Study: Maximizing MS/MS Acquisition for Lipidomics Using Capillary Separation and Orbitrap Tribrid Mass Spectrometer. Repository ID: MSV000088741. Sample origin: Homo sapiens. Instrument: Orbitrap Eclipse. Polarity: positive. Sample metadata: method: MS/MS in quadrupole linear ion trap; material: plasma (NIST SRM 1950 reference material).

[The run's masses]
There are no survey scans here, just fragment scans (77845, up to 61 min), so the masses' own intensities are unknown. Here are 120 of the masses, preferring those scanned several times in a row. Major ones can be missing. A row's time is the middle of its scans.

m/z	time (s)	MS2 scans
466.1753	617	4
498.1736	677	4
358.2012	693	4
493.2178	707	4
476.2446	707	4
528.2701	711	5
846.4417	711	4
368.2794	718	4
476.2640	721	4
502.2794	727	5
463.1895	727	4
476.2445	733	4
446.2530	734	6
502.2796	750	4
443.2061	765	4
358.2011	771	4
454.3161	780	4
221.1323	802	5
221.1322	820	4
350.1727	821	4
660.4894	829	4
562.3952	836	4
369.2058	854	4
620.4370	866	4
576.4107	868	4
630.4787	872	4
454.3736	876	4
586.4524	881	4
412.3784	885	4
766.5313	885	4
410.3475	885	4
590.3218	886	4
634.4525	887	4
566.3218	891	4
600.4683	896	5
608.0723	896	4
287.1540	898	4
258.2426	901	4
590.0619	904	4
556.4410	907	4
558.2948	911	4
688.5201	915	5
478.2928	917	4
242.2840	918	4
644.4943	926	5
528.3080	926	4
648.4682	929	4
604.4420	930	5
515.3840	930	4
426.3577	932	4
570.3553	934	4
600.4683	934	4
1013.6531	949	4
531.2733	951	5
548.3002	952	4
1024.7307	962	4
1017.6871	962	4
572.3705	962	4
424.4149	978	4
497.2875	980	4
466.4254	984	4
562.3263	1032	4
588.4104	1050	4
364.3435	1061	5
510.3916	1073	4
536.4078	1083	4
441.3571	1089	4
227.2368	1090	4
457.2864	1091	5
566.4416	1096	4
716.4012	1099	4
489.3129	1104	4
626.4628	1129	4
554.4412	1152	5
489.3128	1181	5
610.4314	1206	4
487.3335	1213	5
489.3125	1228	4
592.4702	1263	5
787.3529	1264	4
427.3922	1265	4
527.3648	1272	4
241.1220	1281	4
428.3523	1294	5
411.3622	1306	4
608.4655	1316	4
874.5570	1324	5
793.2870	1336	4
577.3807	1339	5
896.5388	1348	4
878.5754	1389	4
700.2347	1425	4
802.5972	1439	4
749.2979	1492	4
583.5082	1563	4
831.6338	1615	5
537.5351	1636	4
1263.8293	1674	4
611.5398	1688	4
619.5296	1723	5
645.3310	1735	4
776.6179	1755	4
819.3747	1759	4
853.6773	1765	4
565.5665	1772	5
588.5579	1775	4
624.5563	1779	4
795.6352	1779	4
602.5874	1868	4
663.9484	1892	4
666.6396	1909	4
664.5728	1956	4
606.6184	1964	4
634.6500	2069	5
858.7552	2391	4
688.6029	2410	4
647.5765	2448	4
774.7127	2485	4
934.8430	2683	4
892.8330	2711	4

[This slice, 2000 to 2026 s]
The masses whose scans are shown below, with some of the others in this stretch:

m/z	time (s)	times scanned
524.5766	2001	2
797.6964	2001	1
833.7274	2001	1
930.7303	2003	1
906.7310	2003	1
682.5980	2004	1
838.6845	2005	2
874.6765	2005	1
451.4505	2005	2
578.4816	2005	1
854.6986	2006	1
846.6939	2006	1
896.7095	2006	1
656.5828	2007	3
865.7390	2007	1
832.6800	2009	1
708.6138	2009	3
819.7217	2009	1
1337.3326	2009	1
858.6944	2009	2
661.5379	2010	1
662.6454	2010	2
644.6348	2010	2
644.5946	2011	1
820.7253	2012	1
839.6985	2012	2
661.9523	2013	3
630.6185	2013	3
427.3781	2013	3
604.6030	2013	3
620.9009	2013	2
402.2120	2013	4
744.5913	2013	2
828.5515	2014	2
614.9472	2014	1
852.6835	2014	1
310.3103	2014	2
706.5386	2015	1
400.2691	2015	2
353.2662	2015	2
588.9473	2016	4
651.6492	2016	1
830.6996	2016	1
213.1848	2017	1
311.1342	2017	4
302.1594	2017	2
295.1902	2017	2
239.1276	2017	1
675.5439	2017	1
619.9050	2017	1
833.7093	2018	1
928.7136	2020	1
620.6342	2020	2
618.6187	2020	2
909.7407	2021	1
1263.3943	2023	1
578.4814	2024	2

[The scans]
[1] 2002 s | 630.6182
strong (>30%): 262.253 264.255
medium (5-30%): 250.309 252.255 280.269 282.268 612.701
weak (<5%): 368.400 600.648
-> Probably Cer 42:2;O2, C42H81NO3, as [M+H-H2O]+. Confidence 0.88.
Peak formulas, by exact mass: 262.253 = C18H32N+

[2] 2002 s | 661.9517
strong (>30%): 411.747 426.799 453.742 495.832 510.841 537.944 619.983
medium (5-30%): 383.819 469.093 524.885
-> Likely inorganic or metal-containing ion. Confidence 0.65.

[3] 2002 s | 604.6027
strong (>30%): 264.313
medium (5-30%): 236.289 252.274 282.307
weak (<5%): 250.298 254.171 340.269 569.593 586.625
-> The ion is C40H78NO2+. A better scan would help confirm this. Some main peaks are unassigned, so the spectrum may be mixed.

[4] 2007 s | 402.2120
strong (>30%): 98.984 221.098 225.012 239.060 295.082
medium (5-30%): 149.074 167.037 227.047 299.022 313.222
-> Likely siloxane background ion. A better scan would help confirm this. Confidence 0.93.

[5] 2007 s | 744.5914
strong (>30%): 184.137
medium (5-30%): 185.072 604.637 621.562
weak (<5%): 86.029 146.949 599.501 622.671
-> Ranked ion formulas (unconfirmed): C42H83NO7P+ 0.44.

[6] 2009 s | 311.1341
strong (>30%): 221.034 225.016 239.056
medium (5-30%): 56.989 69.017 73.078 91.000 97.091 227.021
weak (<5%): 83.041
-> Likely siloxane background ion. A better scan would help confirm this. Confidence 0.93.

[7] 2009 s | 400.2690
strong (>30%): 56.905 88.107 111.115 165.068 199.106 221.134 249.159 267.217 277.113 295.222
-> Ion formula probably C21H38NO6+. A better scan would help confirm this. Some main peaks are unassigned, so the spectrum may be mixed.

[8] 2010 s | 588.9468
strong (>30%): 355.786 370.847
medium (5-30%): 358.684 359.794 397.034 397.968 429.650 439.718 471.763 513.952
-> Likely inorganic or metal-containing ion. Confidence 0.65.

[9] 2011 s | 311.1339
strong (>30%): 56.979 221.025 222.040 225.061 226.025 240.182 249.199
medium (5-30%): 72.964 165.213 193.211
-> Likely siloxane background ion. A better scan would help confirm this. Confidence 0.93.

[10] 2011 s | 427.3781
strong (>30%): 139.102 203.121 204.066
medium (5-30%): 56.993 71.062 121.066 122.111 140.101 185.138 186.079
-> The ion is C26H51O4+. A better scan would help confirm this. Some main peaks are unassigned, so the spectrum may be mixed.

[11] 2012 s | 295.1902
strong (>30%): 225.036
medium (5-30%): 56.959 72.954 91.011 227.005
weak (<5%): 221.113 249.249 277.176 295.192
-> Ion formula probably C17H27O4+. This ion alone may not settle the call. Some main peaks are unassigned, so the spectrum may be mixed.

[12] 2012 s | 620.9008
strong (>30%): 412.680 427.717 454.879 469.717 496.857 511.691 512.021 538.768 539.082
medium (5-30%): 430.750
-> Likely inorganic or metal-containing ion. Confidence 0.65.

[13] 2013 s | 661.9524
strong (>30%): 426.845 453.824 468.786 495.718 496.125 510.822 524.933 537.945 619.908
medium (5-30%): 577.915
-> Likely inorganic or metal-containing ion. Confidence 0.65.

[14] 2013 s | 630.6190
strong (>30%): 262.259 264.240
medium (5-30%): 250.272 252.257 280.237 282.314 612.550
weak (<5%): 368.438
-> Ion formula probably C42H80NO2+. A better scan would help confirm this. Some main peaks are unassigned, so the spectrum may be mixed.

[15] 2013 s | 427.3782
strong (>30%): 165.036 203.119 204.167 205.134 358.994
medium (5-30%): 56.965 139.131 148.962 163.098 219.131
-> The ion is C26H51O4+. A better scan would help confirm this. Some main peaks are unassigned, so the spectrum may be mixed.

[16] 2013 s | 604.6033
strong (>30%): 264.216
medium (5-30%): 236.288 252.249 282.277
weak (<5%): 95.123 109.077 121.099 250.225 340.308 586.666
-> The ion is C40H78NO2+. A better scan would help confirm this. Some main peaks are unassigned, so the spectrum may be mixed.

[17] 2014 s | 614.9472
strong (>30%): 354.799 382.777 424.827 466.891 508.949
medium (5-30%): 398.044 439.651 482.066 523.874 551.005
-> Likely inorganic or metal-containing ion. Confidence 0.65.

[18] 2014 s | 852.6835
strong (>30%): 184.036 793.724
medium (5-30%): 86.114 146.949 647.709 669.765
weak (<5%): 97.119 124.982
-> C50H95NO7P+; most likely C50H94NO7P as [M+H]+. No structure assigned. A better scan would help confirm this. Confidence 0.91.
Peak formulas, by exact mass: 184.036 = C4H11NO5P+

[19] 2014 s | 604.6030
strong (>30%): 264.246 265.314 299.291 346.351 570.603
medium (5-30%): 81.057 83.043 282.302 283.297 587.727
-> The ion is C40H78NO2+. A better scan would help confirm this. Some main peaks are unassigned, so the spectrum may be mixed.

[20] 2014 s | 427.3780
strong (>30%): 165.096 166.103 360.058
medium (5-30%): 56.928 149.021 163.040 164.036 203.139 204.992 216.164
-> The ion is C26H51O4+. A better scan would help confirm this. Some main peaks are unassigned, so the spectrum may be mixed.

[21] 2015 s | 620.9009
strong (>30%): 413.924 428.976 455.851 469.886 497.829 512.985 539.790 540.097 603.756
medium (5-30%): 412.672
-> Likely inorganic or metal-containing ion. Confidence 0.65.

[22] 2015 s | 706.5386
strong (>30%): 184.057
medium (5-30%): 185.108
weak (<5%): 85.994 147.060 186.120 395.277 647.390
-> Ion formula probably C38H77NO8P+.

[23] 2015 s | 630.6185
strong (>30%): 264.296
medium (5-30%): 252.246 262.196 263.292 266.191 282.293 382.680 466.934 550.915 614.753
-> The ion is C42H80NO2+. A better scan would help confirm this. Some main peaks are unassigned, so the spectrum may be mixed.

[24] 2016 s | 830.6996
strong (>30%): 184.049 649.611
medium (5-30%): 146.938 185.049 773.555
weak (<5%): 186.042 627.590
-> The ion is C48H97NO7P+. Confidence 0.94. Likely class: Glycerophospholipids. A better scan would help confirm this.
Peak formulas, by exact mass: 649.611 = C42H81O4+

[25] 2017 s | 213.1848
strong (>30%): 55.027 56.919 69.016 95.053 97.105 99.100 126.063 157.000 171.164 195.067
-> Ion formula probably C13H25O2+. Some main peaks are unassigned, so the spectrum may be mixed.

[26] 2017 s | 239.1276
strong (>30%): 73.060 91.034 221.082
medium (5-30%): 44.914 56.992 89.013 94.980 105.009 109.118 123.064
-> No confident match or formula.

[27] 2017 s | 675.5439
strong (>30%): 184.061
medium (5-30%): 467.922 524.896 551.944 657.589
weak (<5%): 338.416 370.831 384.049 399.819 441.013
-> Ion formula probably C37H76N2O6P+. Confidence 0.81.

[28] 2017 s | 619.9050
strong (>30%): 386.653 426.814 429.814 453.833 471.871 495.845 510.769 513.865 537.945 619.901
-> Likely inorganic or metal-containing ion. Confidence 0.65.

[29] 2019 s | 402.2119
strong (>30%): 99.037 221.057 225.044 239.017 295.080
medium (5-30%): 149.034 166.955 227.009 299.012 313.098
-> Likely siloxane background ion. A better scan would help confirm this. Confidence 0.93.

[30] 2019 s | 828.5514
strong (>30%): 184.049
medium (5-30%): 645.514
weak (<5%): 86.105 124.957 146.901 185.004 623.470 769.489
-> Tentatively the lipid PC 38:6 (C46H80NO8P, [M+Na]+). Confidence 0.55.

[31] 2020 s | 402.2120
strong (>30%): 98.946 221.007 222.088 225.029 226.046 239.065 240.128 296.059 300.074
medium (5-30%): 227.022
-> Likely siloxane background ion. A better scan would help confirm this. Confidence 0.93.

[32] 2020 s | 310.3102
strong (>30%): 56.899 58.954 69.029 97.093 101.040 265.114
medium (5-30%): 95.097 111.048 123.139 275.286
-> Ion formula probably C20H40NO+. Some main peaks are unassigned, so the spectrum may be mixed.

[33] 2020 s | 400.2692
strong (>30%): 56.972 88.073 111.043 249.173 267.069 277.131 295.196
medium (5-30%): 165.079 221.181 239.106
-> Ion formula probably C21H38NO6+.

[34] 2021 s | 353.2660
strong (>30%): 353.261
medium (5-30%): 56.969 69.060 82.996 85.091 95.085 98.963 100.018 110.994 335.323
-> No confident match or formula.

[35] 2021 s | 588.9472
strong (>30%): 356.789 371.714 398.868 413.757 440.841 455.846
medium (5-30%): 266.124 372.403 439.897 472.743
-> Likely inorganic or metal-containing ion. Confidence 0.65.

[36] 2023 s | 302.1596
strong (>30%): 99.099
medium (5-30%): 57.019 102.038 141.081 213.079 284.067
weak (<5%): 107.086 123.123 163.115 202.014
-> The ion is C14H24NO6+. A better scan would help confirm this. Some main peaks are unassigned, so the spectrum may be mixed.

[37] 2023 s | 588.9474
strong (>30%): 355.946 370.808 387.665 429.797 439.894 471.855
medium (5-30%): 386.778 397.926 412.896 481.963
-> Likely inorganic or metal-containing ion. Confidence 0.65.

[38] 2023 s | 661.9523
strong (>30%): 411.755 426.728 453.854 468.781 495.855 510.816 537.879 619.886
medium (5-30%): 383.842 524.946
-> Likely inorganic or metal-containing ion. Confidence 0.65.

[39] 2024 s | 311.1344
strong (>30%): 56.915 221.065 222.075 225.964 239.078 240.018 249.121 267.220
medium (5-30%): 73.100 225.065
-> Likely siloxane background ion. A better scan would help confirm this. Confidence 0.93.

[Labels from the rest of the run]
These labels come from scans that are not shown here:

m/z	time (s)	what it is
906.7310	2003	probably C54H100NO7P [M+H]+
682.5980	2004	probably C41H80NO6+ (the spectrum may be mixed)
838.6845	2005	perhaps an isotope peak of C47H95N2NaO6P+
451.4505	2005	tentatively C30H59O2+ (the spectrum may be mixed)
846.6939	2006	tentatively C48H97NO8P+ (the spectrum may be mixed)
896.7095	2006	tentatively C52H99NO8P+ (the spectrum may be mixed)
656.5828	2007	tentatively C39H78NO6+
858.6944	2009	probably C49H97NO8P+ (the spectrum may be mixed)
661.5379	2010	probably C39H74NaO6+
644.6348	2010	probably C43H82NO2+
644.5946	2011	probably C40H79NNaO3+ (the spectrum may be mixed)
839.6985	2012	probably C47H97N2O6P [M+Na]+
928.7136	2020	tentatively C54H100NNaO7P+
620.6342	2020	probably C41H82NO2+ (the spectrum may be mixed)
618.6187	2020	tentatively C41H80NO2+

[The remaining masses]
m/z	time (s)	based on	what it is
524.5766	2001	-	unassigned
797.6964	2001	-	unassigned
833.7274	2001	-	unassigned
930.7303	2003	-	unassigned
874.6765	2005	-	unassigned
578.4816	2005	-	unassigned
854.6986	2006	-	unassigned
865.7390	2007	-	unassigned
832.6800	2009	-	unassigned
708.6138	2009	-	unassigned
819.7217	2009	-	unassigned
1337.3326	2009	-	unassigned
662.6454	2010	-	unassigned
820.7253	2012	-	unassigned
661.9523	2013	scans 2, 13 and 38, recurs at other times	probably an inorganic or metal-containing ion (perhaps background, or a peak's tail)
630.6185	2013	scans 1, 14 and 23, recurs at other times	likely Cer 42:2;O2, C42H81NO3 [M+H-H2O]+ (perhaps background, or a peak's tail)
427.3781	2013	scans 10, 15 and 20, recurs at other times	probably C26H51O4+ (the spectrum may be mixed) (perhaps background, or a peak's tail)
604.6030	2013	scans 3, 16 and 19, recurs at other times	probably C40H78NO2+ (the spectrum may be mixed) (perhaps background, or a peak's tail)
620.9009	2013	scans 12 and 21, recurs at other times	probably an inorganic or metal-containing ion (perhaps background, or a peak's tail)
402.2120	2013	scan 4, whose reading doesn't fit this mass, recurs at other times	unassigned (perhaps background, or a peak's tail)
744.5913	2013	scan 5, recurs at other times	unassigned (perhaps background, or a peak's tail)
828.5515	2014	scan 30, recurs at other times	tentatively PC 38:6, C46H80NO8P [M+Na]+ (perhaps background, or a peak's tail)
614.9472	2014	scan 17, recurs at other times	probably an inorganic or metal-containing ion (perhaps background, or a peak's tail)
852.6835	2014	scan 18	probably C50H94NO7P [M+H]+
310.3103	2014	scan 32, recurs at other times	tentatively C20H40NO+ (the spectrum may be mixed) (perhaps background, or a peak's tail)
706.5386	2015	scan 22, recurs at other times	tentatively C38H77NO8P+ (perhaps background, or a peak's tail)
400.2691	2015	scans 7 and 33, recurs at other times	tentatively C21H38NO6+ (the spectrum may be mixed) (perhaps background, or a peak's tail)
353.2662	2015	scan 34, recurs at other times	unassigned (perhaps background, or a peak's tail)
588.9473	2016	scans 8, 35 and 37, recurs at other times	probably an inorganic or metal-containing ion (perhaps background, or a peak's tail)
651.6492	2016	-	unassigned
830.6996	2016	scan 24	probably C48H97NO7P+
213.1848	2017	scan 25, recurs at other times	tentatively C13H25O2+ (the spectrum may be mixed) (perhaps background, or a peak's tail)
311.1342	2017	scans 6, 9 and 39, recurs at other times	probably a siloxane background ion (perhaps background, or a peak's tail)
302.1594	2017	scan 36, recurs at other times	probably C14H24NO6+ (the spectrum may be mixed) (perhaps background, or a peak's tail)
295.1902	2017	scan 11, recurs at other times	tentatively C17H27O4+ (the spectrum may be mixed) (perhaps background, or a peak's tail)
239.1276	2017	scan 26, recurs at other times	unassigned (perhaps background, or a peak's tail)
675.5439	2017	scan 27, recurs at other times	tentatively C37H76N2O6P+ (perhaps background, or a peak's tail)
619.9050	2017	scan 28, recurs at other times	probably an inorganic or metal-containing ion (perhaps background, or a peak's tail)
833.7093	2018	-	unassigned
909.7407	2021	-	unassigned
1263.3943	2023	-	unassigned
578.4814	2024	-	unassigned